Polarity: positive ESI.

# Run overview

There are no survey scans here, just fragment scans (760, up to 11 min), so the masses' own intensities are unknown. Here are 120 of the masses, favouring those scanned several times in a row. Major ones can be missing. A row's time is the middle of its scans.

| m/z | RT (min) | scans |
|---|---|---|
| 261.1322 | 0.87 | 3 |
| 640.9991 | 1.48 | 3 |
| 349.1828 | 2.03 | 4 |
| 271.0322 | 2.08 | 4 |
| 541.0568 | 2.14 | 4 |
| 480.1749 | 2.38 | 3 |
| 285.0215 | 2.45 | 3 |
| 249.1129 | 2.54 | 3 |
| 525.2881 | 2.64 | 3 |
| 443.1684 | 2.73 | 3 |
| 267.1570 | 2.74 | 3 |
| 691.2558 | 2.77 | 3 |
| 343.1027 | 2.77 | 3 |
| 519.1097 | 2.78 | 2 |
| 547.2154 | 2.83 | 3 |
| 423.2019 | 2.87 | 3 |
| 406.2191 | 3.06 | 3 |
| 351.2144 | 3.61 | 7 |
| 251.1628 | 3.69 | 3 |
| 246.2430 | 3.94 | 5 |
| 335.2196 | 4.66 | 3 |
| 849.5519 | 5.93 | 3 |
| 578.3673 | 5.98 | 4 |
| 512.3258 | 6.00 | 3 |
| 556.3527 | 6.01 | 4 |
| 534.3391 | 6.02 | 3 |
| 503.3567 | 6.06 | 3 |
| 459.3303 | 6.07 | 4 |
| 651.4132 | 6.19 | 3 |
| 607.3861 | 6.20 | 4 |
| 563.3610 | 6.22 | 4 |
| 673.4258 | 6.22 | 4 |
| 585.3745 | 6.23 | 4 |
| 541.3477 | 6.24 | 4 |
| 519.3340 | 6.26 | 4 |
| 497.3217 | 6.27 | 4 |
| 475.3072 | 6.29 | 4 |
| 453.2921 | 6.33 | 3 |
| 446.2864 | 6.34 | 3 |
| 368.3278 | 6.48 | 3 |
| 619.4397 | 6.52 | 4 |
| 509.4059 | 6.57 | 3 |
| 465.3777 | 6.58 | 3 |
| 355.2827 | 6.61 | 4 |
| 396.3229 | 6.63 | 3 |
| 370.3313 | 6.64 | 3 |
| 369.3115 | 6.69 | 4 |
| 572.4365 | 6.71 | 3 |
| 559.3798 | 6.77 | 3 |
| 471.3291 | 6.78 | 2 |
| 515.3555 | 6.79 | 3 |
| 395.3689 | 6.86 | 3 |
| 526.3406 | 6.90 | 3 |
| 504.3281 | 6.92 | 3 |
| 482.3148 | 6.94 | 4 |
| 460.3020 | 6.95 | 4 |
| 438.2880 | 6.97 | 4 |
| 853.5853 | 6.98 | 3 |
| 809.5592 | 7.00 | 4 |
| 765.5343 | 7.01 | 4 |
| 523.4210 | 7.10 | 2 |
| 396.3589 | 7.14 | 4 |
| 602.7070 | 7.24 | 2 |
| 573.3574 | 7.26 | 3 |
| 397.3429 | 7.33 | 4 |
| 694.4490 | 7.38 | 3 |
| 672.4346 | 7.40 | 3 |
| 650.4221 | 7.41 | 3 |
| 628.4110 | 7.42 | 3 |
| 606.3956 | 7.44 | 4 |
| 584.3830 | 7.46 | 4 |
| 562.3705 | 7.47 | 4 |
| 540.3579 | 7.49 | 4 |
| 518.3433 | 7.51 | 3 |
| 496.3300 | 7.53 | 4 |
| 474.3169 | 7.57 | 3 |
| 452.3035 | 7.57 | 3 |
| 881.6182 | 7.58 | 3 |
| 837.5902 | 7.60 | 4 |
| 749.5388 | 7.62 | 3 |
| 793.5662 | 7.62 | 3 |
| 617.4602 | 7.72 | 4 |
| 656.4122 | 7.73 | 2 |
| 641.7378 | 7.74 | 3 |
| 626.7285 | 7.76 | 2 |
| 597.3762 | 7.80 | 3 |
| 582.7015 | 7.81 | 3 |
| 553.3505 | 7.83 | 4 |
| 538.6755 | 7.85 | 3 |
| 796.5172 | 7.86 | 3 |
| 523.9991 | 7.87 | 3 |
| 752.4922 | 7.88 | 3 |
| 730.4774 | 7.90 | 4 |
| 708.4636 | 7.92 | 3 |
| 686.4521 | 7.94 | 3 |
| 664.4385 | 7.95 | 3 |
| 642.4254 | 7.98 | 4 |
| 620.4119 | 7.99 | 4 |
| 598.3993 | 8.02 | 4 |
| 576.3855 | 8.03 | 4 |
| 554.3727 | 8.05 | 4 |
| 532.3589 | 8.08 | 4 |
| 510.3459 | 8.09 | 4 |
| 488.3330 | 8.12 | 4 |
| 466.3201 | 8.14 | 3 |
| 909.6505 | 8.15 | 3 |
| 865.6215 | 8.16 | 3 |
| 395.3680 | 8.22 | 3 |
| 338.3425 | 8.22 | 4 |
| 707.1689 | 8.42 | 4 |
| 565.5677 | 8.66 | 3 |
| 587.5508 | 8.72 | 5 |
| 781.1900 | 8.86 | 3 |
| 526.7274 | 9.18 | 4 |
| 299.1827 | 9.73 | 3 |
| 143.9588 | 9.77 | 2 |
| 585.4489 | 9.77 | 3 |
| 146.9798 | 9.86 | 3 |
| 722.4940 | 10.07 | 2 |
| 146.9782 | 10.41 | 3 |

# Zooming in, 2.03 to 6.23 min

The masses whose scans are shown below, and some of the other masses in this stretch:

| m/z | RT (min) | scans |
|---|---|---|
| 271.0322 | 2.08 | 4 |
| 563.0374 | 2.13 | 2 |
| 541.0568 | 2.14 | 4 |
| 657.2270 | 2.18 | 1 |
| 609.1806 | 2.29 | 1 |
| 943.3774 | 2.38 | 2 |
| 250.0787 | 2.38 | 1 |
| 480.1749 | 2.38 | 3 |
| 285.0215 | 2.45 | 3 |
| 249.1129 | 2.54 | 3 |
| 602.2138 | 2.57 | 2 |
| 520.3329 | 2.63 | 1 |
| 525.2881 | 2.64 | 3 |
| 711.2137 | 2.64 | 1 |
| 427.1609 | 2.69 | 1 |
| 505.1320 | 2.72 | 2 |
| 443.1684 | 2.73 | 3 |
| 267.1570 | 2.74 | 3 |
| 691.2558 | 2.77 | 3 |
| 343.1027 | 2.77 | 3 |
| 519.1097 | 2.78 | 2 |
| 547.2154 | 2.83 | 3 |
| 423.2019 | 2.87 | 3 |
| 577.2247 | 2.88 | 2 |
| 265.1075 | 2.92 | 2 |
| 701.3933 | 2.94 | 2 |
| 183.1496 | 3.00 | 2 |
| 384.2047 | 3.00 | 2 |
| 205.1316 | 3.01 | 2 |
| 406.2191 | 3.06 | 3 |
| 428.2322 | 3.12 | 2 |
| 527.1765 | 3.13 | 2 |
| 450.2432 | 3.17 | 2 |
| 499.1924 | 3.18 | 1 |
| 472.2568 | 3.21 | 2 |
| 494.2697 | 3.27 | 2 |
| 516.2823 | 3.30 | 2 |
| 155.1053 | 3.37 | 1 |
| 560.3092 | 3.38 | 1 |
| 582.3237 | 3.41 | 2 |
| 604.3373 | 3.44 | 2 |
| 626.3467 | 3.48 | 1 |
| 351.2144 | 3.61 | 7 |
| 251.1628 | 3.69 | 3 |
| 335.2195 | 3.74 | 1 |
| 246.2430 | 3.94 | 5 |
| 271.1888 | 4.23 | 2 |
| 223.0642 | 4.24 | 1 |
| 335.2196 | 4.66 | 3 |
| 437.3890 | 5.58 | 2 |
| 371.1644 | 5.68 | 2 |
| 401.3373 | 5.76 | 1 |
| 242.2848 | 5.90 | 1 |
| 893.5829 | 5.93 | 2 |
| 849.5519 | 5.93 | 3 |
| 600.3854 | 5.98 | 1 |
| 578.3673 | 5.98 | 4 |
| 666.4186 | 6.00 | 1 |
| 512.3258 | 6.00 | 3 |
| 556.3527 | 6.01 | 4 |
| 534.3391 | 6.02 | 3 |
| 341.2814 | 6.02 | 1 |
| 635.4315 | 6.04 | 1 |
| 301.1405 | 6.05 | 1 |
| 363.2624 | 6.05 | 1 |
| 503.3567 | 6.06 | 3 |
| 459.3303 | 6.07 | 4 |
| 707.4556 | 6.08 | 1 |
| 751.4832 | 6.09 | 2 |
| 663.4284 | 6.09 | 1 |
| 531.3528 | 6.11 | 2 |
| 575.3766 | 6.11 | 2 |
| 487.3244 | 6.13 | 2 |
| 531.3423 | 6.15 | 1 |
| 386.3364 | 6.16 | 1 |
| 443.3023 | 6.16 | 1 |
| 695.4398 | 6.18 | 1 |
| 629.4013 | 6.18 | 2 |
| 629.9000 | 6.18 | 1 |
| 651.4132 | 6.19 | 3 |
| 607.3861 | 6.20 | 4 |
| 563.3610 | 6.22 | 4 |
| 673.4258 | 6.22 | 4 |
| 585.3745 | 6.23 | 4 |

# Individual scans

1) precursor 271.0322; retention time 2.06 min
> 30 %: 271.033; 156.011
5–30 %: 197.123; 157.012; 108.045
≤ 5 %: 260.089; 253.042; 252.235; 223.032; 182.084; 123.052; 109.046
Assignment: Tentatively sulfamethizole, Cc1nnc(NS(=O)(=O)c2ccc(N)cc2)s1 (C9H10N4O2S2, [M+H]+). This scan alone may not settle the call.
Chance of each structure for C9H10N4O2S2 [M+H]+: sulfamethizole, Cc1nnc(NS(=O)(=O)c2ccc(N)cc2)s1: 0.54 | none of these: 0.46
Peak formulas, by exact mass: 156.011: C6H6NO2S+ | 271.033: precursor

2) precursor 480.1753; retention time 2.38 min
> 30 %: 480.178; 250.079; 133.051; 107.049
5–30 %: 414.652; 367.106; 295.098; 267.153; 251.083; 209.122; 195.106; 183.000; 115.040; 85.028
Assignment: Fragments with one fitting formula: 133.051 C6H5N4+, 85.028 C4H5O2+.

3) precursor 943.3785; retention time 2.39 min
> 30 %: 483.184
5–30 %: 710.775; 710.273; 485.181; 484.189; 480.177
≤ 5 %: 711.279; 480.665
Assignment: [2M+Na]+ of C21H32O11; a weak lead is CC(CCc1ccc(O)cc1)OC1OC(COC2OCC(O)(CO)C2O)C(O)C(O)C1O or something close to it. This ion alone may not settle the call.
Peak formulas, by exact mass: 480.177: C27H28O8+• | 485.181: C26H29O9+ | 711.279: C32H48NaO16+

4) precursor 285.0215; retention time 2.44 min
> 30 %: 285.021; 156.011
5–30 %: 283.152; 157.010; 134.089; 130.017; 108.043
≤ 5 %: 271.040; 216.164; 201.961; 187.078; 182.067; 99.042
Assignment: [M+H]+ of C10H9ClN4O2S, probably Sulfachloropyridazine, Nc1ccc(S(=O)(=O)Nc2ccc(Cl)nn2)cc1. Class: Benzene and substituted derivatives. This scan alone may not settle the call.
Chance of each structure for C10H9ClN4O2S [M+H]+: Sulfachloropyridazine, Nc1ccc(S(=O)(=O)Nc2ccc(Cl)nn2)cc1: 0.77 | Sulfaclozine, Nc1ccc(S(=O)(=O)Nc2cncc(Cl)n2)cc1: 0.10 | none of these: 0.13
Peak formulas, by exact mass: 108.043: C6H6NO+ | 156.011: C6H6NO2S+ from *S(=O)(=O)c1ccc(N)cc1 | 285.021: precursor

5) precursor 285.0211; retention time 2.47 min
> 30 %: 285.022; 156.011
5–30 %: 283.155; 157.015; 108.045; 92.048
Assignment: Tentatively Sulfachloropyridazine, Nc1ccc(S(=O)(=O)Nc2ccc(Cl)nn2)cc1 (C10H9ClN4O2S, [M+H]+). Class: Benzene and substituted derivatives. This scan alone may not settle the call.
Chance of each structure for C10H9ClN4O2S [M+H]+: Sulfachloropyridazine, Nc1ccc(S(=O)(=O)Nc2ccc(Cl)nn2)cc1: 0.54 | Sulfaclozine, Nc1ccc(S(=O)(=O)Nc2cncc(Cl)n2)cc1: 0.31 | sulfachlorpyrazine, Nc1ccc(S(=O)(=O)Nc2cnc(Cl)cn2)cc1: 0.03 | none of these: 0.12
Peak formulas, by exact mass: 156.011: C6H6NO2S+ | 285.022: precursor

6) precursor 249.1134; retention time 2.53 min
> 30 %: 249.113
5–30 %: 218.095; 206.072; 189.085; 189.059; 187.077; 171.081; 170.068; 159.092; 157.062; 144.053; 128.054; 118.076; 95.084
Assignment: Composition C14H17O4+; not identified further. This scan alone may not settle the call.

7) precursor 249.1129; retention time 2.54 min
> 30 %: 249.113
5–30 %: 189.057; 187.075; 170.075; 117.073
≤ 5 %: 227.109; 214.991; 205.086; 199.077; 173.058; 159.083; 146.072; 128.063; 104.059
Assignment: Composition C14H17O4+; not identified further. This scan alone may not settle the call.

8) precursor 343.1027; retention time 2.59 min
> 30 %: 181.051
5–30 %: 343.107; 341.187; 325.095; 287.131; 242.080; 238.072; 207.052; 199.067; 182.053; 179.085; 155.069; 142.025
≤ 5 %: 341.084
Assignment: Tentative composition C15H19O9+. This scan alone may not settle the call.

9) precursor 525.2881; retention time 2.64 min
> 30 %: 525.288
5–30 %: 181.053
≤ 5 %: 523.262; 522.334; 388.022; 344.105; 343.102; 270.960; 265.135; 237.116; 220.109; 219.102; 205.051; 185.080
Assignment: Composition C22H46NaO12+; not identified further. This ion alone may not settle the call.

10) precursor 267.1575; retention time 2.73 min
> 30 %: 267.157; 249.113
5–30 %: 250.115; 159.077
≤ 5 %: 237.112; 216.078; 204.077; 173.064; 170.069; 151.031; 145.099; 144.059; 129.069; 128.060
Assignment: Tentative composition C13H24NaO4+. This scan alone may not settle the call.

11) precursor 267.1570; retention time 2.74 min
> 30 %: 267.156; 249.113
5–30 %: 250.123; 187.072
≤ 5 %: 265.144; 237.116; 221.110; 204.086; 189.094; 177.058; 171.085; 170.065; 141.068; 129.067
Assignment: Tentative composition C13H24NaO4+. This scan alone may not settle the call.

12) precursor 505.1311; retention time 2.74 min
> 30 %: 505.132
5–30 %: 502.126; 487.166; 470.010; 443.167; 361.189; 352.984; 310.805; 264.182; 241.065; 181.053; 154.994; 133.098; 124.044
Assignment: Tentative composition C22H26NaO12+. This scan alone may not settle the call.

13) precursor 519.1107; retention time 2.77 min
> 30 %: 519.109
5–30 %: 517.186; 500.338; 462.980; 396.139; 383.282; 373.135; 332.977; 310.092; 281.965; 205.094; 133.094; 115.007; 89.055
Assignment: Tentative composition C22H24NaO13+. This scan alone may not settle the call.

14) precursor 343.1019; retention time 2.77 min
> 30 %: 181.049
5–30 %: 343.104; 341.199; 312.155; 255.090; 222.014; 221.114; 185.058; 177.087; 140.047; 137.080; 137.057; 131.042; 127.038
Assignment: Tentative composition C15H19O9+.
Peak formulas, by exact mass: 137.080: C5H13O4+ | 181.049: C9H9O4+ | 185.058: C12H9O2+ | 343.104: precursor

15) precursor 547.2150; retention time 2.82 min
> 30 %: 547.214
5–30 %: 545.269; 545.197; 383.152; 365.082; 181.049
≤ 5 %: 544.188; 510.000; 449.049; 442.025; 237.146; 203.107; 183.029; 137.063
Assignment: Composition C26H36NaO11+; not identified further.

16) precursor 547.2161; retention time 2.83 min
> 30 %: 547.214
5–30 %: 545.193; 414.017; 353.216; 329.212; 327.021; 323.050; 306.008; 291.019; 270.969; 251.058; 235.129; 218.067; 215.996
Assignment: Tentative composition C26H36NaO11+. This scan alone may not settle the call.

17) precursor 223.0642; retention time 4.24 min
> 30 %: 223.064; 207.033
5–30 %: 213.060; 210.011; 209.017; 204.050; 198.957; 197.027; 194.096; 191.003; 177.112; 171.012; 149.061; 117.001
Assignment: Reads as siloxane background ion. This scan alone may not settle the call.

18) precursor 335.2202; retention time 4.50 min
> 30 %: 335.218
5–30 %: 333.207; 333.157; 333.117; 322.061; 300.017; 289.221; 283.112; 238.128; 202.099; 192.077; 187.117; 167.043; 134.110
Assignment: Tentative composition C18H32NaO4+. This scan alone may not settle the call.

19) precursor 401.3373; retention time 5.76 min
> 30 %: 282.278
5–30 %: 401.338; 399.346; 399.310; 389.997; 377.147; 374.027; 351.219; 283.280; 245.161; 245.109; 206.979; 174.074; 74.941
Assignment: Tentative composition C22H45N2O4+.
Chance of each structure for C22H44N2O4 [M+H]+: CCCCCCCCCCCCCCCC(=O)NCCN(CCO)CC(=O)O: 0.34 | none of these: 0.66
Peak formulas, by exact mass: 282.278: C18H36NO+ | 401.338: precursor

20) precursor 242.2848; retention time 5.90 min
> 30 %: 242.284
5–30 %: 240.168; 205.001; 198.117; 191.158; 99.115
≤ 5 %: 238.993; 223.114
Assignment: Composition C16H36N+; not identified further. This scan alone may not settle the call.

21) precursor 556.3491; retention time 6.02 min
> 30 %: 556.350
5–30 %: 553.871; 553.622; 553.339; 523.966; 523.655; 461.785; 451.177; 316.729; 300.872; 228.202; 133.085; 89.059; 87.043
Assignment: Fragments with one fitting formula: 89.059 C4H9O2+.

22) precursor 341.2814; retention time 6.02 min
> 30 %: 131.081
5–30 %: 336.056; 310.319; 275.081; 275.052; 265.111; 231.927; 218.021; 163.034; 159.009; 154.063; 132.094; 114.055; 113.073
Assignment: Ion C19H37N2O3+, likely [M+H]+ of C19H36N2O3; structure open. This scan alone may not settle the call.
Chance of each structure for C19H36N2O3 [M+H]+: CCCCCCCCCCCCCC(=O)NCCN1CCOC1=O (in silico): 0.13 | none of these: 0.87
Peak formulas, by exact mass: 114.055: C5H8NO2+ | 131.081: C5H11N2O2+

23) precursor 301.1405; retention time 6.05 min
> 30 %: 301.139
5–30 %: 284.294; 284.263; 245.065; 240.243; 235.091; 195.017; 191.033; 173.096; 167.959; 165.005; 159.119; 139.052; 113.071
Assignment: Tentative composition C16H22NaO4+. This scan alone may not settle the call.

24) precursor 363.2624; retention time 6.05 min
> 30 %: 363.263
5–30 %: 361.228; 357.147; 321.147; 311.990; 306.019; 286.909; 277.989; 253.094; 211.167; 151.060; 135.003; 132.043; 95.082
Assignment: Comes out with scan 22, and together they fit one molecule, C19H36N2O3, as [M+H]+ there and [M+Na]+ here. That would make the ion C19H36N2NaO3+.

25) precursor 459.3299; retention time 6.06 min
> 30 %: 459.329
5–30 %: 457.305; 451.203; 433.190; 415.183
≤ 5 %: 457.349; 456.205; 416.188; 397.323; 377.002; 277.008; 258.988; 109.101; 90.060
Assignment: Tentative composition C23H48NaO7+. This ion alone may not settle the call.

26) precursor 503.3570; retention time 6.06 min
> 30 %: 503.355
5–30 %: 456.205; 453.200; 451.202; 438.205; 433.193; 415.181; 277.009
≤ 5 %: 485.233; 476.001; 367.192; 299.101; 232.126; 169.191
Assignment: Tentative composition C25H52NaO8+. This ion alone may not settle the call.

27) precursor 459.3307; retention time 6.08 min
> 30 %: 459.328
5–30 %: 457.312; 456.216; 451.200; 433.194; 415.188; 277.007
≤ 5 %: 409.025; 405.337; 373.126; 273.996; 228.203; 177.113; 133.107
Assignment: Tentative composition C23H48NaO7+. This ion alone may not settle the call.

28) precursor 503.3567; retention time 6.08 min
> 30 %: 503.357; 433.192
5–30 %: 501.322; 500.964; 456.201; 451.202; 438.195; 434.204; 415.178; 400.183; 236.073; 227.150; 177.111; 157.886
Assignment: Tentative composition C25H52NaO8+. This ion alone may not settle the call. Much of the strong signal is not assigned to this ion.

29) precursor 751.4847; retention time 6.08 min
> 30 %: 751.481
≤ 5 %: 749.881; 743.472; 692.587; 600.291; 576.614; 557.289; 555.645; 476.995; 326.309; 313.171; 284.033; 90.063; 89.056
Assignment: Tentative composition C36H72NaO14+. This scan alone may not settle the call.

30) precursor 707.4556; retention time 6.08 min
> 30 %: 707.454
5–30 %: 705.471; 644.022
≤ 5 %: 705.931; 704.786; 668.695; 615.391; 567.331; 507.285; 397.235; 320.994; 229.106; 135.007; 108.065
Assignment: Tentative composition C34H68NaO13+. This scan alone may not settle the call.

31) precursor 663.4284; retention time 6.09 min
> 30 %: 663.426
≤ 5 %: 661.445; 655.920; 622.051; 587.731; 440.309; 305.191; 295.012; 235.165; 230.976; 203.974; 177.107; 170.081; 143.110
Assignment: Tentative composition C32H64NaO12+. This ion alone may not settle the call.

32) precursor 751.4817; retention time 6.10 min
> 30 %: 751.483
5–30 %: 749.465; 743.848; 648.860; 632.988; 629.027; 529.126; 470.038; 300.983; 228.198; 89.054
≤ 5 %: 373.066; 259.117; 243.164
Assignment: Tentative composition C36H72NaO14+. This scan alone may not settle the call.

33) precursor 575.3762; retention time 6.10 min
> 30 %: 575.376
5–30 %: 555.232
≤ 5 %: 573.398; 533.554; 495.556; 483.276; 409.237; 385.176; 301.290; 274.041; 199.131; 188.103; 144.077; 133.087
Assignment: Tentative composition C28H56NaO10+. This scan alone may not settle the call.

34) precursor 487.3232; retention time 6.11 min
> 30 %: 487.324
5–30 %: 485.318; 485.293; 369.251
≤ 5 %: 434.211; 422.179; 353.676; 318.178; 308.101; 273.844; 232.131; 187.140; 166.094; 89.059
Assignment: Tentative composition C24H48NaO8+. This ion alone may not settle the call.

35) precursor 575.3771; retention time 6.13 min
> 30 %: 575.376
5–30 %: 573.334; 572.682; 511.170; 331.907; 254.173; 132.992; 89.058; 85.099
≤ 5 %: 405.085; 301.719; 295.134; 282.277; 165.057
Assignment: Tentative composition C28H56NaO10+. This scan alone may not settle the call.

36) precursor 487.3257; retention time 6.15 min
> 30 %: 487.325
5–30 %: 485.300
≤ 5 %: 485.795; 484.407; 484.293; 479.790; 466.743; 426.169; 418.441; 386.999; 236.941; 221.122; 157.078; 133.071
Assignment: Tentative composition C24H48NaO8+. This ion alone may not settle the call.

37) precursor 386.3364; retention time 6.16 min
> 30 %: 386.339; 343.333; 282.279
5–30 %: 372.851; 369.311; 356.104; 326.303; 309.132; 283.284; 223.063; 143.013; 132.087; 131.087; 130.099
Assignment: Ion C21H44N3O3+, likely [M+H]+ of C21H43N3O3; structure open. This scan alone may not settle the call.
Chance of each structure for C21H43N3O3 [M+H]+: CCCCCCCCCCCCCCCC(=O)NCCN(CCO)C(N)=O (in silico): 0.17 | none of these: 0.83
Peak formulas, by exact mass: 282.279: C18H36NO+ | 343.333: C20H43N2O2+ | 369.311: C21H41N2O3+ | 386.339: precursor

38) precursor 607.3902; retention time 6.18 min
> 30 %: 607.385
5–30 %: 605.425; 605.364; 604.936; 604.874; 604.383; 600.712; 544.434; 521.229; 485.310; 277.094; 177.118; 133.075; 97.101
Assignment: Fragments with one fitting formula: 133.075 C8H9N2+, 97.101 C7H13+.

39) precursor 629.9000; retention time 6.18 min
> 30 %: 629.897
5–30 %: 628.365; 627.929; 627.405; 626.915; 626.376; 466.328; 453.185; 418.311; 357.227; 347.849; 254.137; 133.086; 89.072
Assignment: Fragments with one fitting formula: 133.086 C6H13O3+.

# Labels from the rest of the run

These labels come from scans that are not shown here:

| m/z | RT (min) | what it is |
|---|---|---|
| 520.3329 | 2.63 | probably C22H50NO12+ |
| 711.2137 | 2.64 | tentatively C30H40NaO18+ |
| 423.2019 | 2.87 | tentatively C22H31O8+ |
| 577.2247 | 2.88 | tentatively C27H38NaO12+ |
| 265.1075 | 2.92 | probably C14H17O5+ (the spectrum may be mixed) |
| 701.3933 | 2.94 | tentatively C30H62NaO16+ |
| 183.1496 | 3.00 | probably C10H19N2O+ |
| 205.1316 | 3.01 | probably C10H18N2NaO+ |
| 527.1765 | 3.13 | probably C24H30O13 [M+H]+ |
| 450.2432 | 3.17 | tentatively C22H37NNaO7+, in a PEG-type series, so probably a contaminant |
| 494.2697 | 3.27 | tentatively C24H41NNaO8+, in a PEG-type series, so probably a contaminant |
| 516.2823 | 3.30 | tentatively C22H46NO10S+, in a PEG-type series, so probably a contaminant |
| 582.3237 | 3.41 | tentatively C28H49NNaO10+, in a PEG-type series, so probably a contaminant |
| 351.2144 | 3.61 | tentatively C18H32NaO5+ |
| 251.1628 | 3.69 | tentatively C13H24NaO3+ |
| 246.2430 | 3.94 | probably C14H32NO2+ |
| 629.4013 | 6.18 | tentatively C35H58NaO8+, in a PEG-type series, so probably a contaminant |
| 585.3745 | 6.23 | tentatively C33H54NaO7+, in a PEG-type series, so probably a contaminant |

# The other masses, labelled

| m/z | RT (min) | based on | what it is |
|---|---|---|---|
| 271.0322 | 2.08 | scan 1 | tentatively sulfamethizole, C9H10N4O2S2 [M+H]+, often an added standard |
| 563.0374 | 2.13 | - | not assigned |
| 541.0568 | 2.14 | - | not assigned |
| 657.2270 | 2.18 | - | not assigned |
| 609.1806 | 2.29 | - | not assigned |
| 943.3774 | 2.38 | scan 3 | tentatively CC(CCc1ccc(O)cc1)OC1OC(COC2OCC(O)(CO)C2O)C(O)C(O)C1O or an isomer, C21H32O11 [2M+Na]+ |
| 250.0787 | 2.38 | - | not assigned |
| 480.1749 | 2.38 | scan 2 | not assigned |
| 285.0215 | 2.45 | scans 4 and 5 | likely Sulfachloropyridazine, C10H9ClN4O2S [M+H]+, often an added standard |
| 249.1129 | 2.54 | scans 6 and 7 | probably C14H17O4+ |
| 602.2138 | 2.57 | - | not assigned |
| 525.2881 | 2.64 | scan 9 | probably C22H46NaO12+ |
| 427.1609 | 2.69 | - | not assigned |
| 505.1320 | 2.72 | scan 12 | tentatively C22H26NaO12+ |
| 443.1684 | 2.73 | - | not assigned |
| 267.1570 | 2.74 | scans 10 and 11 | tentatively C13H24NaO4+ |
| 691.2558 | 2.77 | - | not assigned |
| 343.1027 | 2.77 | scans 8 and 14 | tentatively C15H19O9+ |
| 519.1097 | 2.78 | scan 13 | tentatively C22H24NaO13+ |
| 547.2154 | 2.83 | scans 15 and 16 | probably C26H36NaO11+ |
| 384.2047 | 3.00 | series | probably a PEG-type polymer or detergent, in a series with steps of C2H4O |
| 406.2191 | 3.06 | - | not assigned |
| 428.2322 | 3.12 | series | probably a PEG-type polymer or detergent, in a series with steps of C2H4O |
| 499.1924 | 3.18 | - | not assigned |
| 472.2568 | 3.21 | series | probably a PEG-type polymer or detergent, in a series with steps of C2H4O |
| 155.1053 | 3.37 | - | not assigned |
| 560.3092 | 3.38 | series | probably a PEG-type polymer or detergent, in a series with steps of C2H4O |
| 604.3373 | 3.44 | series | probably a PEG-type polymer or detergent, in a series with steps of C2H4O |
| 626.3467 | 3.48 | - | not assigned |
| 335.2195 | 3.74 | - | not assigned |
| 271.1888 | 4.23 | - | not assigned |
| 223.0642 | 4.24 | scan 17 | probably a siloxane background ion |
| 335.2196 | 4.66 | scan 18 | tentatively C18H32NaO4+ |
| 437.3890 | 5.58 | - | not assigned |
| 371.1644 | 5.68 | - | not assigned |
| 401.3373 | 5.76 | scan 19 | tentatively C22H45N2O4+ |
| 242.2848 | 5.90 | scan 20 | probably C16H36N+ |
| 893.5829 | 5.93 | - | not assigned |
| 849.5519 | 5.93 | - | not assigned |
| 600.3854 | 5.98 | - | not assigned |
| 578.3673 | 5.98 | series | probably a PEG-type polymer or detergent, in a series with steps of C2H4O |
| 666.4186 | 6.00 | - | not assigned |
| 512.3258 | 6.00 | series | probably a PEG-type polymer or detergent, in a series with steps of C2H4O |
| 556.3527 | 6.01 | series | probably a PEG-type polymer or detergent, in a series with steps of C2H4O |
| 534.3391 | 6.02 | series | probably a PEG-type polymer or detergent, in a series with steps of C2H4O |
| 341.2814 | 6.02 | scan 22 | probably C19H36N2O3 [M+H]+ |
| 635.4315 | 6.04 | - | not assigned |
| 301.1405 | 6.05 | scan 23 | tentatively C16H22NaO4+ |
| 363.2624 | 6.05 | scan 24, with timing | probably [M+Na]+ of the molecule that gives 341.2814 (C19H36N2O3) |
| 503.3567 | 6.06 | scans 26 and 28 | tentatively C25H52NaO8+ |
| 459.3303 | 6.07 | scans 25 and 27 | tentatively C23H48NaO7+ |
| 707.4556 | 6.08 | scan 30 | tentatively C34H68NaO13+ |
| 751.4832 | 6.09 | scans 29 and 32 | tentatively C36H72NaO14+ |
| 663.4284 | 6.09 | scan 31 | tentatively C32H64NaO12+ |
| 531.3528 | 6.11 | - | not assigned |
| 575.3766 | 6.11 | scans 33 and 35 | tentatively C28H56NaO10+ |
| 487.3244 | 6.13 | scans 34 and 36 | tentatively C24H48NaO8+ |
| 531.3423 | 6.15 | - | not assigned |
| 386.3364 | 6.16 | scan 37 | probably C21H43N3O3 [M+H]+ |
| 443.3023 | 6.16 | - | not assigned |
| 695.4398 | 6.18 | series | probably a PEG-type polymer or detergent, in a series with steps of C2H4O |
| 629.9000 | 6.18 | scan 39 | not assigned |
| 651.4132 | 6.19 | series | probably a PEG-type polymer or detergent, in a series with steps of C2H4O |
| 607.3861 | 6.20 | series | probably a PEG-type polymer or detergent, in a series with steps of C2H4O |
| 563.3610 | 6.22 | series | probably a PEG-type polymer or detergent, in a series with steps of C2H4O |
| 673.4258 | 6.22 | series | probably a PEG-type polymer or detergent, in a series with steps of C2H4O |

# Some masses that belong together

- At 6.02 min, 2 masses probably come from one molecule, C19H36N2O3: 341.2814 [M+H]+ and 363.2624 [M+Na]+.